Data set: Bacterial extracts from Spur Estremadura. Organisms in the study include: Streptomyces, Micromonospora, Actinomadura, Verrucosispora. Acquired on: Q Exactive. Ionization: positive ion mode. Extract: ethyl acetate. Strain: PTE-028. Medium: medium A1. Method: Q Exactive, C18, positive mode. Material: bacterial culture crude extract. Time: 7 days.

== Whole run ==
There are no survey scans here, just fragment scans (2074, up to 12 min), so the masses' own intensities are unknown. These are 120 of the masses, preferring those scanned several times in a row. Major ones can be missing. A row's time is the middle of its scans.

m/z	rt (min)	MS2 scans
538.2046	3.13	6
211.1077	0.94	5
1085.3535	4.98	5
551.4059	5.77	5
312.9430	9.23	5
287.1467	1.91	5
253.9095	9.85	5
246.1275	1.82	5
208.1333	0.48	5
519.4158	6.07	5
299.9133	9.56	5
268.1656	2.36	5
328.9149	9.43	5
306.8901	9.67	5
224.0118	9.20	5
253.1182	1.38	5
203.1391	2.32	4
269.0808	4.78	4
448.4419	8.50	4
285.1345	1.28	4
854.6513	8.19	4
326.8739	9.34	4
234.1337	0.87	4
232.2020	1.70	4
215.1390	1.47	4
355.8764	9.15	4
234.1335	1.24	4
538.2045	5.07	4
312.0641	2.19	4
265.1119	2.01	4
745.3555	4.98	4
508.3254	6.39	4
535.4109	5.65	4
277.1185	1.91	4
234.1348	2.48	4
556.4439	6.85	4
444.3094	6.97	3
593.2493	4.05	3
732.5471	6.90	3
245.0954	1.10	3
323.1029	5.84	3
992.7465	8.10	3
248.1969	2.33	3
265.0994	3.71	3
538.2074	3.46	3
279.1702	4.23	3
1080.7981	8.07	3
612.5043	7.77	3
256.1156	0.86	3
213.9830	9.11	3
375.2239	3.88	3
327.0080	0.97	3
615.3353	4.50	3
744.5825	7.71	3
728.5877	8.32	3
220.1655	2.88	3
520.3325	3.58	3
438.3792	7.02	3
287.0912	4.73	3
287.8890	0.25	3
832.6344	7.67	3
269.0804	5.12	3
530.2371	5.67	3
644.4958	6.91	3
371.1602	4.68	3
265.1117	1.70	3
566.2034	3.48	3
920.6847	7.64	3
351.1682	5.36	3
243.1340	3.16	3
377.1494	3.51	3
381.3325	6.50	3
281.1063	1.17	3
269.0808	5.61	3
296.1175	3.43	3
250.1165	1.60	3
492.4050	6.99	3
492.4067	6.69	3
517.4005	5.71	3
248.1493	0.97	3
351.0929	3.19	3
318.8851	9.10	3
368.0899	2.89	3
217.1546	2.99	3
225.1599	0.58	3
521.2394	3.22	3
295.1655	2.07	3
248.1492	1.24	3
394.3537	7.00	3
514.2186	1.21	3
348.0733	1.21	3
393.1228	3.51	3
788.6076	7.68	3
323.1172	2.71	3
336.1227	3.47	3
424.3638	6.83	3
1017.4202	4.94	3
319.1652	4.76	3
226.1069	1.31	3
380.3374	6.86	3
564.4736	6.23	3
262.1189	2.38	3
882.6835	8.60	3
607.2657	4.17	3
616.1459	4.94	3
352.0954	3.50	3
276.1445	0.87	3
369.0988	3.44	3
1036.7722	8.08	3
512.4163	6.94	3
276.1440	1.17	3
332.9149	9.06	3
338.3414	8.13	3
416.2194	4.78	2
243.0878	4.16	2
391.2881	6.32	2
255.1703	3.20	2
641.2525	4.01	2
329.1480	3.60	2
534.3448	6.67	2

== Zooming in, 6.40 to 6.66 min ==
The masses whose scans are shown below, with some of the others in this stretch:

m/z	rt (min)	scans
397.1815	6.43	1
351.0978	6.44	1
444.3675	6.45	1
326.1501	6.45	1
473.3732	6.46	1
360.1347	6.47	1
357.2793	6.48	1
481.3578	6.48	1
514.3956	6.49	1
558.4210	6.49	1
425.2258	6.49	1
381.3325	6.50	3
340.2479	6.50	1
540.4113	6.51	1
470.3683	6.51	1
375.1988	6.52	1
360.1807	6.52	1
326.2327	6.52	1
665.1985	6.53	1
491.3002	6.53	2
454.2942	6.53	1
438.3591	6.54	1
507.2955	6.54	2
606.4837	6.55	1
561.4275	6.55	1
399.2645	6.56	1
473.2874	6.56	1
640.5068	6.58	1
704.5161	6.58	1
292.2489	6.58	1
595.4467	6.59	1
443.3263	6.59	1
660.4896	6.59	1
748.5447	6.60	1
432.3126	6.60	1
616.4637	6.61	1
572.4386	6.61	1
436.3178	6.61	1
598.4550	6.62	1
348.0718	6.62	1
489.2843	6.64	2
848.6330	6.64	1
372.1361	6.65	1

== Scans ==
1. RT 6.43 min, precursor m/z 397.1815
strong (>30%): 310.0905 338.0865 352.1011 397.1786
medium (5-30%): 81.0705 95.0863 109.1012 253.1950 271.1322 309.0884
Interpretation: Ion formula probably C22H30NaO3S+. Another ion of the same compound would help confirm this.

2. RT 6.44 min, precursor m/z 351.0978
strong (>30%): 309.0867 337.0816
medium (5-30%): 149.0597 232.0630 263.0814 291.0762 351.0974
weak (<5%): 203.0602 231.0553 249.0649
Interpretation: C19H15N2O5+; most likely C19H14N2O5 as [M+H]+. No structure assigned. Estimated probability 0.98.
Fragment ions: 351.0974 C19H15N2O5+ precursor; 337.0816 C18H13N2O5+ (CH2 lost); 309.0867 C17H13N2O4+ (C2H2O lost); 291.0762 C17H11N2O3+ (C2H4O2 lost); 263.0814 C16H11N2O2+ (C3H4O3 lost); 232.0630 C15H8N2O+•; 149.0597 C9H9O2+
Structure candidates for C19H14N2O5 [M+H]+, most likely first: COC(=O)c1cc2c([nH]c3ccccc32)c(-c2ccc(C(=O)OC)o2)n1 (in silico): 0.16; none of these: 0.84

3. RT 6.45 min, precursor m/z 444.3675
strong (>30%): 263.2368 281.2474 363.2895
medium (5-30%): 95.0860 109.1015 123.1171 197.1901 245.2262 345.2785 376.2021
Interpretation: Composition C25H50NO5+; not identified further. This scan alone may not settle the call. Estimated probability 0.93.
Fragment ions: 363.2895 C23H39O3+; 345.2785 C23H37O2+; 281.2474 C18H33O2+ (C7H17NO3 lost); 197.1901 C13H25O+; 123.1171 C9H15+; 109.1015 C8H13+; 95.0860 C7H11+

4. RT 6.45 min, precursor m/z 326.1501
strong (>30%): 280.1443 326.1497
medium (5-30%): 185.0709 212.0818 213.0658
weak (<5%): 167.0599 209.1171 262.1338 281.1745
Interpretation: C18H20N3O3+; most likely C18H19N3O3 as [M+H]+. No structure assigned. Estimated probability 1.00.
Fragment ions: 326.1497 C18H20N3O3+ precursor; 280.1443 C17H18N3O+ (CH2O2 lost); 262.1338 C17H16N3+ (CH2O2 + H2O lost); 213.0658 C12H9N2O2+ (C6H11NO lost); 212.0818 C12H10N3O+ (C6H10O2 lost); 185.0709 C11H9N2O+ (C7H11NO2 lost)
Structure candidates for C18H19N3O3 [M+H]+, most likely first: CCC(C)C(NC(=O)c1cc2c(cn1)[nH]c1ccccc12)C(=O)O: 0.05; CC(C)CC(NC(=O)c1nccc2c1[nH]c1ccccc12)C(=O)O (in silico): 0.04; CC(C)CC(NC(=O)c1cc2c(cn1)[nH]c1ccccc12)C(=O)O: 0.03; none of these: 0.88

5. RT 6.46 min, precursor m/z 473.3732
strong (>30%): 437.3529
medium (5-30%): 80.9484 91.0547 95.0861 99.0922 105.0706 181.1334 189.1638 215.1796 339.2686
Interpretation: Ion C29H49N2O3+; neutral C29H48N2O3, RDBE 7; structure open.
Fragment ions: 437.3529 C29H45N2O+ (2 H2O lost); 339.2686 C24H35O+ (C5H14N2O2 lost); 215.1796 C16H23+; 189.1638 C14H21+; 181.1334 C10H17N2O+; 105.0706 C8H9+; 99.0922 C5H11N2+; 95.0861 C7H11+; 91.0547 C7H7+

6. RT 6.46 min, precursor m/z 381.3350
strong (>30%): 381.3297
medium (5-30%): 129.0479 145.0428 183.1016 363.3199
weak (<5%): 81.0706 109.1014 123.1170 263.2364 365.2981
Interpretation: Small ions: 123.1170 C9H15+, 109.1014 C8H13+, 81.0706 C6H9+. No confident formula. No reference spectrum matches.

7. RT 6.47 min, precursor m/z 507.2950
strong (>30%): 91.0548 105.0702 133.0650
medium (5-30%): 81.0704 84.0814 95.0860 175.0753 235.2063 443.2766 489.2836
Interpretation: Neutral losses: H2O to 489.2836. Small ions: 105.0702 C8H9+, 95.0860 C7H11+, 91.0548 C7H7+, 84.0814 C5H10N+, 81.0704 C6H9+. No confident formula. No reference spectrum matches.

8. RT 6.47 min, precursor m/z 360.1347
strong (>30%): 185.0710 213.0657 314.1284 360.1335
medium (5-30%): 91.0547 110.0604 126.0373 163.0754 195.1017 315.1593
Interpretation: Tentatively O=C(NC(Cc1ccccc1)C(=O)O)c1nccc2c1[nH]c1ccccc12 (C21H17N3O3, [M+H]+). Estimated probability 0.69.
Fragment ions: 360.1335 C21H18N3O3+ precursor; 314.1284 C20H16N3O+ (CH2O2 lost); 213.0657 C12H9N2O2+ (C9H9NO lost); 185.0710 C11H9N2O+ (C10H9NO2 lost); 163.0754 C10H11O2+ (C11H7N3O lost); 110.0604 C6H8NO+; 91.0547 C7H7+
Structure candidates for C21H17N3O3 [M+H]+, most likely first: O=C(NC(Cc1ccccc1)C(=O)O)c1nccc2c1[nH]c1ccccc12: 0.69; none of these: 0.31

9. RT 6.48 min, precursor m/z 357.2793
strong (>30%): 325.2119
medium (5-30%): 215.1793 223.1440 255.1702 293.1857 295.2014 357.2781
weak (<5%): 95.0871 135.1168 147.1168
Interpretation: Ion formula probably C24H37O2+. Some main peaks are unassigned, so the spectrum may be mixed.

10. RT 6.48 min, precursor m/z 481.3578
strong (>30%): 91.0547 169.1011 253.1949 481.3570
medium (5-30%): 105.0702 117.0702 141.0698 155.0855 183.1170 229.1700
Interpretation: Small ions: 169.1011 C13H13+, 155.0855 C12H11+, 141.0698 C11H9+, 117.0702 C9H9+, 105.0702 C8H9+, 91.0547 C7H7+. Tentative formulas, best first: C34H45N2+ 0.28. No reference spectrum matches.

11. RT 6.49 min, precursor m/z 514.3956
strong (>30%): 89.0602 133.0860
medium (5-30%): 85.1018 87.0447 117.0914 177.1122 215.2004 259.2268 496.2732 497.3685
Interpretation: Tentatively CCCCCCCCCOCCOCCOCCOCCOCCOCCOCCOCCO (C25H52O9, [M+NH4]+). Estimated probability 0.63.
Fragment ions: 497.3685 C25H53O9+ (NH3 lost); 259.2268 C15H31O3+; 215.2004 C13H27O2+; 177.1122 C8H17O4+; 133.0860 C6H13O3+; 117.0914 C6H13O2+; 89.0602 C4H9O2+; 87.0447 C4H7O2+; 85.1018 C6H13+
Structure candidates for C25H52O9 [M+NH4]+, most likely first: CCCCCCCCCOCCOCCOCCOCCOCCOCCOCCOCCO: 0.63; none of these: 0.37

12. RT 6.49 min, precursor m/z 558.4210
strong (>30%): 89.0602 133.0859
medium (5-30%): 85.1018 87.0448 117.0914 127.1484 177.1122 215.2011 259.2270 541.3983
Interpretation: Tentatively CCCCCCCCCOCCOCCOCCOCCOCCOCCOCCOCCOCCO (C27H56O10, [M+NH4]+). Estimated probability 0.69.
Fragment ions: 259.2270 C15H31O3+; 215.2011 C13H27O2+; 177.1122 C8H17O4+; 133.0859 C6H13O3+; 127.1484 C9H19+; 117.0914 C6H13O2+; 89.0602 C4H9O2+; 87.0448 C4H7O2+; 85.1018 C6H13+
Structure candidates for C27H56O10 [M+NH4]+, most likely first: CCCCCCCCCOCCOCCOCCOCCOCCOCCOCCOCCOCCO: 0.69; none of these: 0.31

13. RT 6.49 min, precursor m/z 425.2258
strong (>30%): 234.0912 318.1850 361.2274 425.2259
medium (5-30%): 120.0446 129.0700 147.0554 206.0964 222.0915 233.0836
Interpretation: Tentative formulas, best first: C25H33N2O2S+ 0.53. If right, neutral C25H32N2O2S, [M+H]+. Under C25H33N2O2S+: peaks explained: 361.2274 C24H29N2O+, 318.1850 C22H24NO+, 234.0912 C16H12NO+, 222.0915 C15H12NO+, 206.0964 C15H12N+, 147.0554 C8H7N2O+, 129.0700 C10H9+, 120.0446 C7H6NO+. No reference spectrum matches.

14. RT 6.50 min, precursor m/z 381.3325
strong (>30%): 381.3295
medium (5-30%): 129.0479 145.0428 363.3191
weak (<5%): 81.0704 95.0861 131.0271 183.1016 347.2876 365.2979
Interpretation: Small ions: 95.0861 C7H11+, 81.0704 C6H9+. No confident formula. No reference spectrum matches.

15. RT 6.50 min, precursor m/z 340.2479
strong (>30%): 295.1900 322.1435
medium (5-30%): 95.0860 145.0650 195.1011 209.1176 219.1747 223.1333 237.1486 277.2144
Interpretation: Ion formula probably C19H34NO4+. Estimated probability 0.59.
Fragment ions: 295.1900 C17H27O4+ (C2H7N lost); 237.1486 C14H21O3+ (C5H13NO lost); 223.1333 C13H19O3+ (C6H15NO lost); 219.1747 C15H23O+ (C4H11NO3 lost); 209.1176 C12H17O3+ (C7H17NO lost); 195.1011 C11H15O3+ (C8H19NO lost); 145.0650 C10H9O+; 95.0860 C7H11+

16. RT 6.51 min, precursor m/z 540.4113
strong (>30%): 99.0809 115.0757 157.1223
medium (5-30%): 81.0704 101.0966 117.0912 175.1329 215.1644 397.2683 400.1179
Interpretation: C27H58NO9+; most likely C27H54O9 as [M+NH4]+. No structure assigned. Estimated probability 0.94.
Fragment ions: 215.1644 C12H23O3+; 175.1329 C9H19O3+; 157.1223 C9H17O2+; 117.0912 C6H13O2+; 115.0757 C6H11O2+; 101.0966 C6H13O+; 99.0809 C6H11O+; 81.0704 C6H9+
Structure candidates for C27H54O9 [M+NH4]+, most likely first: C=CCOCC(C)OCC(C)OCC(C)OCC(C)OCC(C)OCC(C)OCC(C)OCC(C)O (in silico): 0.20; none of these: 0.80

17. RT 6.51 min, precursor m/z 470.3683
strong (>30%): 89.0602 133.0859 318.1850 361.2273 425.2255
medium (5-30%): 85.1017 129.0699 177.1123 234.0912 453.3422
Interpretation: Composition C23H52NO8+; not identified further. This scan alone may not settle the call. Some main peaks are unassigned, so the spectrum may be mixed.

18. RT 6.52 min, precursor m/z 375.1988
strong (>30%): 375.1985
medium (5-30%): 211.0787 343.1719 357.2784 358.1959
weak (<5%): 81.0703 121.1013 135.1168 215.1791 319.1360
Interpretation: C22H31O3S+; most likely C22H30O3S as [M+H]+. No structure assigned. Estimated probability 0.78.
Fragment ions: 375.1985 C22H31O3S+ precursor; 358.1959 C22H30O2S+•; 343.1719 C21H27O2S+ (CH4O lost); 319.1360 C18H23O3S+ (C4H8 lost); 215.1791 C16H23+ (C6H8O3S lost); 211.0787 C11H15O2S+ (C11H16O lost); 135.1168 C10H15+; 121.1013 C9H13+; 81.0703 C6H9+
Structure candidates for C22H30O3S [M+H]+, most likely first: Cc1cc(O)c(C(C)(C)C)cc1S(=O)c1cc(C(C)(C)C)c(O)cc1C: 0.13; Cc1cc(S(=O)c2cc(C)c(O)c(C(C)(C)C)c2)cc(C(C)(C)C)c1O: 0.06; none of these: 0.81

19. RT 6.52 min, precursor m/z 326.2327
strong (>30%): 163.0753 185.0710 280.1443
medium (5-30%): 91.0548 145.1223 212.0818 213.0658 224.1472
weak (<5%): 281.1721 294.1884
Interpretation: C18H32NO4+; most likely C18H28O4 as [M+NH4]+. No structure assigned. Some main peaks are unassigned, so the spectrum may be mixed.

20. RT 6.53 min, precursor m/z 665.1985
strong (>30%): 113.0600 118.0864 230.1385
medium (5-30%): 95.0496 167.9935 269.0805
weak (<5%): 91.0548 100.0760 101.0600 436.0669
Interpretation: Small ions: 118.0864 C5H12NO2+, 113.0600 C6H9O2+, 95.0496 C6H7O+. Tentative formulas, best first: C21H37N4O20+ 0.17. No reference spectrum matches.

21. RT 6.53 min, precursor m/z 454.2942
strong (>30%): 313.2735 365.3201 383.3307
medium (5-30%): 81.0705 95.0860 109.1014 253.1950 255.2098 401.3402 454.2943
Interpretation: Fragments are those of a lysophosphatidylethanolamine. Mass fits LPE 16:0, C21H44NO7P, as [M+H]+. The spectrum gives chain length, not branching or attachment site.
Fragment ions: 454.2943 C21H45NO7P+ precursor; 313.2735 C19H37O3+ (C2H8NO4P lost); 255.2098 C19H27+; 109.1014 C8H13+; 95.0860 C7H11+; 81.0705 C6H9+

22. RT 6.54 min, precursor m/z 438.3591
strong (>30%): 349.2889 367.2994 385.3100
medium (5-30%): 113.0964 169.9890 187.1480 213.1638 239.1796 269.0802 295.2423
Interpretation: Tentatively CCC(=O)CCC(C)C1CCC2C3C(O)CC4CC(O)CCC4(C)C3CC(O)C12C or a related isomer (C26H44O4, [M+NH4]+). Estimated probability 0.51. Class: Steroids and steroid derivatives.
Fragment ions: 385.3100 C26H41O2+ (2 H2O + NH3 lost); 367.2994 C26H39O+; 349.2889 C26H37+; 239.1796 C18H23+; 213.1638 C16H21+; 187.1480 C14H19+; 113.0964 C7H13O+
Structure candidates for C26H44O4 [M+NH4]+, most likely first: CCC(=O)CCC(C)C1CCC2C3C(O)CC4CC(O)CCC4(C)C3CC(O)C12C: 0.40; CC(C=O)CC(C)C1CCC2C3C(O)C(C)C4CC(O)CCC4(C)C3CC(O)C12C: 0.07; CC(=O)CCC(C)C1CCC2C3C(O)CC4(C)CC(O)CCC4(C)C3CC(O)C12C: 0.04; CCC(=O)CCC(C)C1CCC2C3CC(O)C4CC(O)CCC4(C)C3CC(O)C12C: 0.04; none of these: 0.45

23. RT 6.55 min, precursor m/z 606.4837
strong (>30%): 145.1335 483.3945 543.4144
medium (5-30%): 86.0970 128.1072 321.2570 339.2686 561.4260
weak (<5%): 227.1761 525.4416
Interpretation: Neutral losses: C2H7N to 561.4260. Small ions: 128.1072 C7H14NO+, 86.0970 C5H12N+. Tentative formulas, best first: C35H64N3O5+ 0.14. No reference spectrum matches.

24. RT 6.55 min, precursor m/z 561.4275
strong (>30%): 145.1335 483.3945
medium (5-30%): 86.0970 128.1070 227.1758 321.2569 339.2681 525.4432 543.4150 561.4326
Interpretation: C33H57N2O5+; most likely C33H56N2O5 as [M+H]+. No structure assigned. Estimated probability 0.95.
Fragment ions: 561.4326 C33H57N2O5+ precursor; 543.4150 C33H55N2O4+ (H2O lost); 483.3945 C31H51N2O2+ (C2H6O3 lost); 339.2681 C24H35O+; 227.1758 C12H23N2O2+; 145.1335 C7H17N2O+; 128.1070 C7H14NO+; 86.0970 C5H12N+
Structure candidates for C33H56N2O5 [M+H]+, most likely first: CC(=O)NCCCCCNC(=O)CCC(C)C1CCC2C3CCC4CC(OC(C)=O)CCC4(C)C3CC(O)C12C (in silico): 0.19; CC(=O)NCCCCCNC(=O)CCC(C)C1CCC2C3CCC4CC(O)CCC4(C)C3CC(OC(C)=O)C12C (in silico): 0.03; none of these: 0.78

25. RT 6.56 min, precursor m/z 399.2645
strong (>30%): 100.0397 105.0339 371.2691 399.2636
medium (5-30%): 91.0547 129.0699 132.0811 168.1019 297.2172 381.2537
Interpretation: Composition C24H35N2O3+; not identified further. Estimated probability 0.99.
Fragment ions: 399.2636 C24H35N2O3+ precursor; 381.2537 C24H33N2O2+ (H2O lost); 371.2691 C23H35N2O2+ (CO lost); 297.2172 C16H29N2O3+ (C8H6 lost); 168.1019 C9H14NO2+; 132.0811 C9H10N+; 129.0699 C10H9+; 105.0339 C7H5O+; 100.0397 C4H6NO2+; 91.0547 C7H7+

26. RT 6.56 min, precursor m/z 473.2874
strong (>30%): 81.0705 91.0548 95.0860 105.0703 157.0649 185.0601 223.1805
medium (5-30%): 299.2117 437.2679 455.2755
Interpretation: Ion formula probably C26H42NaO6+. Another ion of the same compound would help confirm this. Estimated probability 0.66.
Fragment ions: 455.2755 C26H40NaO5+ (H2O lost); 185.0601 C12H9O2+; 157.0649 C11H9O+; 105.0703 C8H9+; 95.0860 C7H11+; 91.0548 C7H7+; 81.0705 C6H9+

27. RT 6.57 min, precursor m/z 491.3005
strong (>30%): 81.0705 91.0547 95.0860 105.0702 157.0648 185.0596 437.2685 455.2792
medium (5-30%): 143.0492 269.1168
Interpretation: C28H43O7+; most likely C28H42O7 as [M+H]+. No structure assigned. Estimated probability 0.82.
Fragment ions: 455.2792 C28H39O5+ (2 H2O lost); 437.2685 C28H37O4+ (3 H2O lost); 269.1168 C17H17O3+; 185.0596 C12H9O2+; 157.0648 C11H9O+; 143.0492 C10H7O+; 105.0702 C8H9+; 95.0860 C7H11+; 91.0547 C7H7+; 81.0705 C6H9+

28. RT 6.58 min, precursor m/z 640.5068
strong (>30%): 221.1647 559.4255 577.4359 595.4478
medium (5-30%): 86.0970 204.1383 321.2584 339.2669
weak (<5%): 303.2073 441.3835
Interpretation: Neutral losses: C2H7N to 595.4478. Small ions: 86.0970 C5H12N+. No confident formula. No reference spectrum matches.

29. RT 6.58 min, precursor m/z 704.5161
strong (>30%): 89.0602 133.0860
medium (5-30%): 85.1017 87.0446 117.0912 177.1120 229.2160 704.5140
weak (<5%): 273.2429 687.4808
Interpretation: Tentatively CCCCCCCCCCOCCOCCOCCOCCOCCOCCOCCOCCOCCOCCOCCOCCO or a related isomer (C34H70O13, [M+NH4]+). Estimated probability 0.54.
Fragment ions: 704.5140 C34H74NO13+ precursor; 273.2429 C16H33O3+; 229.2160 C14H29O2+; 177.1120 C8H17O4+; 133.0860 C6H13O3+; 117.0912 C6H13O2+; 89.0602 C4H9O2+; 87.0446 C4H7O2+; 85.1017 C6H13+

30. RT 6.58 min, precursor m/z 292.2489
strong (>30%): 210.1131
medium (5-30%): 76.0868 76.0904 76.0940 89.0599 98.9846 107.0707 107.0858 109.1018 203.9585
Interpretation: Small ions: 107.0707 C4H11O3+, 89.0599 C4H9O2+, 76.0868 C2H10N3+. No confident formula. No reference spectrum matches.

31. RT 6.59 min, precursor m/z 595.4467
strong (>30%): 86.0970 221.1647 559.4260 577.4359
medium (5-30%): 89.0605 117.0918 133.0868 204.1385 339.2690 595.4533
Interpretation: Ion formula probably C37H59N2O4+. Estimated probability 0.90.
Fragment ions: 595.4533 C37H59N2O4+ precursor; 577.4359 C37H57N2O3+ (H2O lost); 559.4260 C37H55N2O2+ (2 H2O lost); 339.2690 C24H35O+; 221.1647 C13H21N2O+; 204.1385 C13H18NO+; 117.0918 C6H13O2+; 86.0970 C5H12N+

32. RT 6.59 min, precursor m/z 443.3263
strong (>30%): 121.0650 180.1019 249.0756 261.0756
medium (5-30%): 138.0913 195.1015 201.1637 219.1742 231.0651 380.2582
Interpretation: Small ions: 121.0650 C8H9O+. No confident formula. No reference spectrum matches.

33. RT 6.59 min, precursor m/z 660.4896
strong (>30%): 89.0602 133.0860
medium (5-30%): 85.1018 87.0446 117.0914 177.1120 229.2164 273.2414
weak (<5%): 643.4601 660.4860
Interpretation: Tentatively CCCCCCCCCCOCCOCCOCCOCCOCCOCCOCCOCCOCCOCCOCCO or a related isomer (C32H66O12, [M+NH4]+). Estimated probability 0.59. Class: Organooxygen compounds.
Fragment ions: 660.4860 C32H70NO12+ precursor; 643.4601 C32H67O12+ (NH3 lost); 273.2414 C16H33O3+; 229.2164 C14H29O2+; 177.1120 C8H17O4+; 133.0860 C6H13O3+; 117.0914 C6H13O2+; 89.0602 C4H9O2+; 87.0446 C4H7O2+; 85.1018 C6H13+

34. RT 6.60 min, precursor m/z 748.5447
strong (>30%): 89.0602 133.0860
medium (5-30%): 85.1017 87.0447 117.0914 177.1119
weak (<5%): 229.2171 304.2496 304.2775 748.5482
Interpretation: Tentatively CCCCCCCCCCOCCOCCOCCOCCOCCOCCOCCOCCOCCOCCOCCOCCOCCO or a related isomer (C36H74O14, [M+NH4]+). Estimated probability 0.57.
Fragment ions: 748.5482 C36H78NO14+ precursor; 304.2496 C16H34NO4+; 229.2171 C14H29O2+; 177.1119 C8H17O4+; 133.0860 C6H13O3+; 117.0914 C6H13O2+; 89.0602 C4H9O2+; 87.0447 C4H7O2+; 85.1017 C6H13+

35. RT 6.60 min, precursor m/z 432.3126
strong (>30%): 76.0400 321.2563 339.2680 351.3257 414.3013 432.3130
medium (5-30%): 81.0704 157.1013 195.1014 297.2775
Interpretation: Likely glycodeoxycholic acid, CC(CCC(=O)NCC(=O)O)C1CCC2C3CCC4CC(O)CCC4(C)C3CC(O)C12C or a close isomer (C26H43NO5, [M+H-H2O]+). Estimated probability 0.81. Class: Steroids and steroid derivatives.
Fragment ions: 432.3130 C26H42NO4+ precursor; 414.3013 C26H40NO3+ (H2O lost); 339.2680 C24H35O+ (C2H7NO3 lost); 321.2563 C24H33+; 297.2775 C19H37O2+ (C7H5NO2 lost); 195.1014 C11H15O3+; 157.1013 C12H13+; 81.0704 C6H9+; 76.0400 C2H6NO2+
Structure candidates for C26H43NO5 [M+H-H2O]+, most likely first: glycodeoxycholic acid, CC(CCC(=O)NCC(=O)O)C1CCC2C3CCC4CC(O)CCC4(C)C3CC(O)C12C: 0.17; Glycoursodeoxycholic acid, CC(CCC(=O)NCC(=O)O)C1CCC2C3C(O)CC4CC(O)CCC4(C)C3CCC12C: 0.09; Glycohyodeoxycholic acid, CC(CCC(=O)NCC(=O)O)C1CCC2C3CC(O)C4CC(O)CCC4(C)C3CCC12C: 0.04; none of these: 0.70

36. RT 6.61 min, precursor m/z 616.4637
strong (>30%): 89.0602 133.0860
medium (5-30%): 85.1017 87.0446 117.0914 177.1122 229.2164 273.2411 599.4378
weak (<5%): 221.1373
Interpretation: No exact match. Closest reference: Polidocanol, CCCCCCCCCCCCOCCOCCOCCOCCOCCOCCOCCOCCOCCO ([M+NH4]+ 600.4681), shifted by +15.9949 (+O). Formula C30H62O11, [M+NH4]+. Most simply an extra oxygen (hydroxylated or oxidized form), position undetermined. The link is tentative.
Fragment ions: 599.4378 C30H63O11+ (NH3 lost); 273.2411 C16H33O3+; 229.2164 C14H29O2+; 221.1373 C10H21O5+; 177.1122 C8H17O4+; 133.0860 C6H13O3+; 117.0914 C6H13O2+; 89.0602 C4H9O2+; 87.0446 C4H7O2+; 85.1017 C6H13+

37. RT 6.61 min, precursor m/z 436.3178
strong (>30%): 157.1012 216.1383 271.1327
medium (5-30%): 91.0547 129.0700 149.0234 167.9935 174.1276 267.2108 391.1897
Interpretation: Ion formula probably C24H42N3O4+. Estimated probability 0.78.
Fragment ions: 216.1383 C14H18NO+; 174.1276 C12H16N+; 157.1012 C12H13+; 149.0234 C8H5O3+; 129.0700 C10H9+; 91.0547 C7H7+

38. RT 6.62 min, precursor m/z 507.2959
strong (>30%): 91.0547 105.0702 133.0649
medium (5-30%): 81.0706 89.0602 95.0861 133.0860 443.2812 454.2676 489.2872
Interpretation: C28H43O8+; most likely C28H42O8 as [M+H]+. No structure assigned. Estimated probability 0.81.
Fragment ions: 489.2872 C28H41O7+ (H2O lost); 443.2812 C27H39O5+ (CH2O2 + H2O lost); 133.0649 C9H9O+; 105.0702 C8H9+; 95.0861 C7H11+; 91.0547 C7H7+; 81.0706 C6H9+

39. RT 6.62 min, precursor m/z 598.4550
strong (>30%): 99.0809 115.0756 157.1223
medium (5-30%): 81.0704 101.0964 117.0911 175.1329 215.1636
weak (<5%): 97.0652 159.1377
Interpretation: C30H64NO10+; most likely C30H60O10 as [M+NH4]+. No structure assigned. Estimated probability 0.91. Class: Organooxygen compounds.
Fragment ions: 215.1636 C12H23O3+; 175.1329 C9H19O3+; 157.1223 C9H17O2+; 117.0911 C6H13O2+; 115.0756 C6H11O2+; 101.0964 C6H13O+; 99.0809 C6H11O+; 97.0652 C6H9O+; 81.0704 C6H9+
Structure candidates for C30H60O10 [M+NH4]+, most likely first: C=CCOCC(C)OCC(C)OCC(C)OCC(C)OCC(C)OCC(C)OCC(C)OCC(C)OCC(C)O (in silico): 0.16; C=CCOC(C)COC(C)COC(C)COC(C)COC(C)COC(C)COC(C)COC(C)COC(C)CO (in silico): 0.04; 1,5,9,13,17,21,25,29,33,37-decaoxacyclotetracontane, C1COCCCOCCCOCCCOCCCOCCCOCCCOCCCOCCCOCCCOC1: 0.03; none of these: 0.77

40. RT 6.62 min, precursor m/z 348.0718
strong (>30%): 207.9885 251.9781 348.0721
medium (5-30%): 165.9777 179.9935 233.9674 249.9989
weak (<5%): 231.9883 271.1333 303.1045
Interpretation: Tentative formulas, best first: C11H19NNaO8S+ 0.09; C17H18NO3S2+ 0.09. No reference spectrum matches.

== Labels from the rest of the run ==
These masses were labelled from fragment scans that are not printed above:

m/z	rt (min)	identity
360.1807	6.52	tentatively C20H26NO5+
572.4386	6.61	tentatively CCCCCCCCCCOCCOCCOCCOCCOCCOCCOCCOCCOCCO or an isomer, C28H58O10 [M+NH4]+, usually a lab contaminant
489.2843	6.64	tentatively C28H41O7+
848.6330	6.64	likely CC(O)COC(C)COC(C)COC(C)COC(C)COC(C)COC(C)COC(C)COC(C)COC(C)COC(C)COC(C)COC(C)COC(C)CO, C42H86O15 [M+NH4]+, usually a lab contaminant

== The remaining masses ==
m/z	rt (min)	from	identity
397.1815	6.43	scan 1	tentatively C22H30NaO3S+
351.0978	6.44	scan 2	probably C19H14N2O5 [M+H]+
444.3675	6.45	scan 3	probably C25H50NO5+
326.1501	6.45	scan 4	probably C18H19N3O3 [M+H]+
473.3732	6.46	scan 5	C29H49N2O3+
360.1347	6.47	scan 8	tentatively O=C(NC(Cc1ccccc1)C(=O)O)c1nccc2c1[nH]c1ccccc12, C21H17N3O3 [M+H]+
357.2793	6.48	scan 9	tentatively C24H37O2+ (the spectrum may be mixed)
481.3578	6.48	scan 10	unlabelled
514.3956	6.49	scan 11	tentatively CCCCCCCCCOCCOCCOCCOCCOCCOCCOCCOCCO, C25H52O9 [M+NH4]+, usually a lab contaminant
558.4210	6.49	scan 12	tentatively CCCCCCCCCOCCOCCOCCOCCOCCOCCOCCOCCOCCO, C27H56O10 [M+NH4]+, usually a lab contaminant
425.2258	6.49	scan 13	unlabelled
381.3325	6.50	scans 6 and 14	unlabelled
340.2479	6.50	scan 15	tentatively C19H34NO4+
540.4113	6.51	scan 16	probably C27H54O9 [M+NH4]+
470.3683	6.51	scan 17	probably C23H52NO8+ (the spectrum may be mixed)
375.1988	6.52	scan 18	probably C22H30O3S [M+H]+
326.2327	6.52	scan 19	probably C18H28O4 [M+NH4]+ (the spectrum may be mixed)
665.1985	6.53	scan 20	unlabelled
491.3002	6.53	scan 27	probably C28H42O7 [M+H]+
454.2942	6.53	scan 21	LPE 16:0, C21H44NO7P [M+H]+
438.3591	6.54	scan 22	tentatively CCC(=O)CCC(C)C1CCC2C3C(O)CC4CC(O)CCC4(C)C3CC(O)C12C or an isomer, C26H44O4 [M+NH4]+
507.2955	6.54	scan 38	probably C28H42O8 [M+H]+
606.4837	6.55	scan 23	unlabelled
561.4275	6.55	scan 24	probably C33H56N2O5 [M+H]+
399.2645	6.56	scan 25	C24H35N2O3+
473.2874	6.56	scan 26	tentatively C26H42NaO6+
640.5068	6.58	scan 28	unlabelled
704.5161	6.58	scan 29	tentatively CCCCCCCCCCOCCOCCOCCOCCOCCOCCOCCOCCOCCOCCOCCOCCO or an isomer, C34H70O13 [M+NH4]+, usually a lab contaminant
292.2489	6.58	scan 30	unlabelled
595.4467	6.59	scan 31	tentatively C37H59N2O4+
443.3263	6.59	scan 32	unlabelled
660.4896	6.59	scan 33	tentatively CCCCCCCCCCOCCOCCOCCOCCOCCOCCOCCOCCOCCOCCOCCO or an isomer, C32H66O12 [M+NH4]+, usually a lab contaminant
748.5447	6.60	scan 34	tentatively CCCCCCCCCCOCCOCCOCCOCCOCCOCCOCCOCCOCCOCCOCCOCCOCCO or an isomer, C36H74O14 [M+NH4]+, usually a lab contaminant
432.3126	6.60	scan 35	likely glycodeoxycholic acid or an isomer, C26H43NO5 [M+H-H2O]+
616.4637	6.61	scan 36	probably C30H62O11 [M+NH4]+, in a PEG-type series, so probably a contaminant
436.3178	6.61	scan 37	tentatively C24H42N3O4+
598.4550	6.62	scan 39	probably C30H60O10 [M+NH4]+
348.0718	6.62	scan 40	unlabelled
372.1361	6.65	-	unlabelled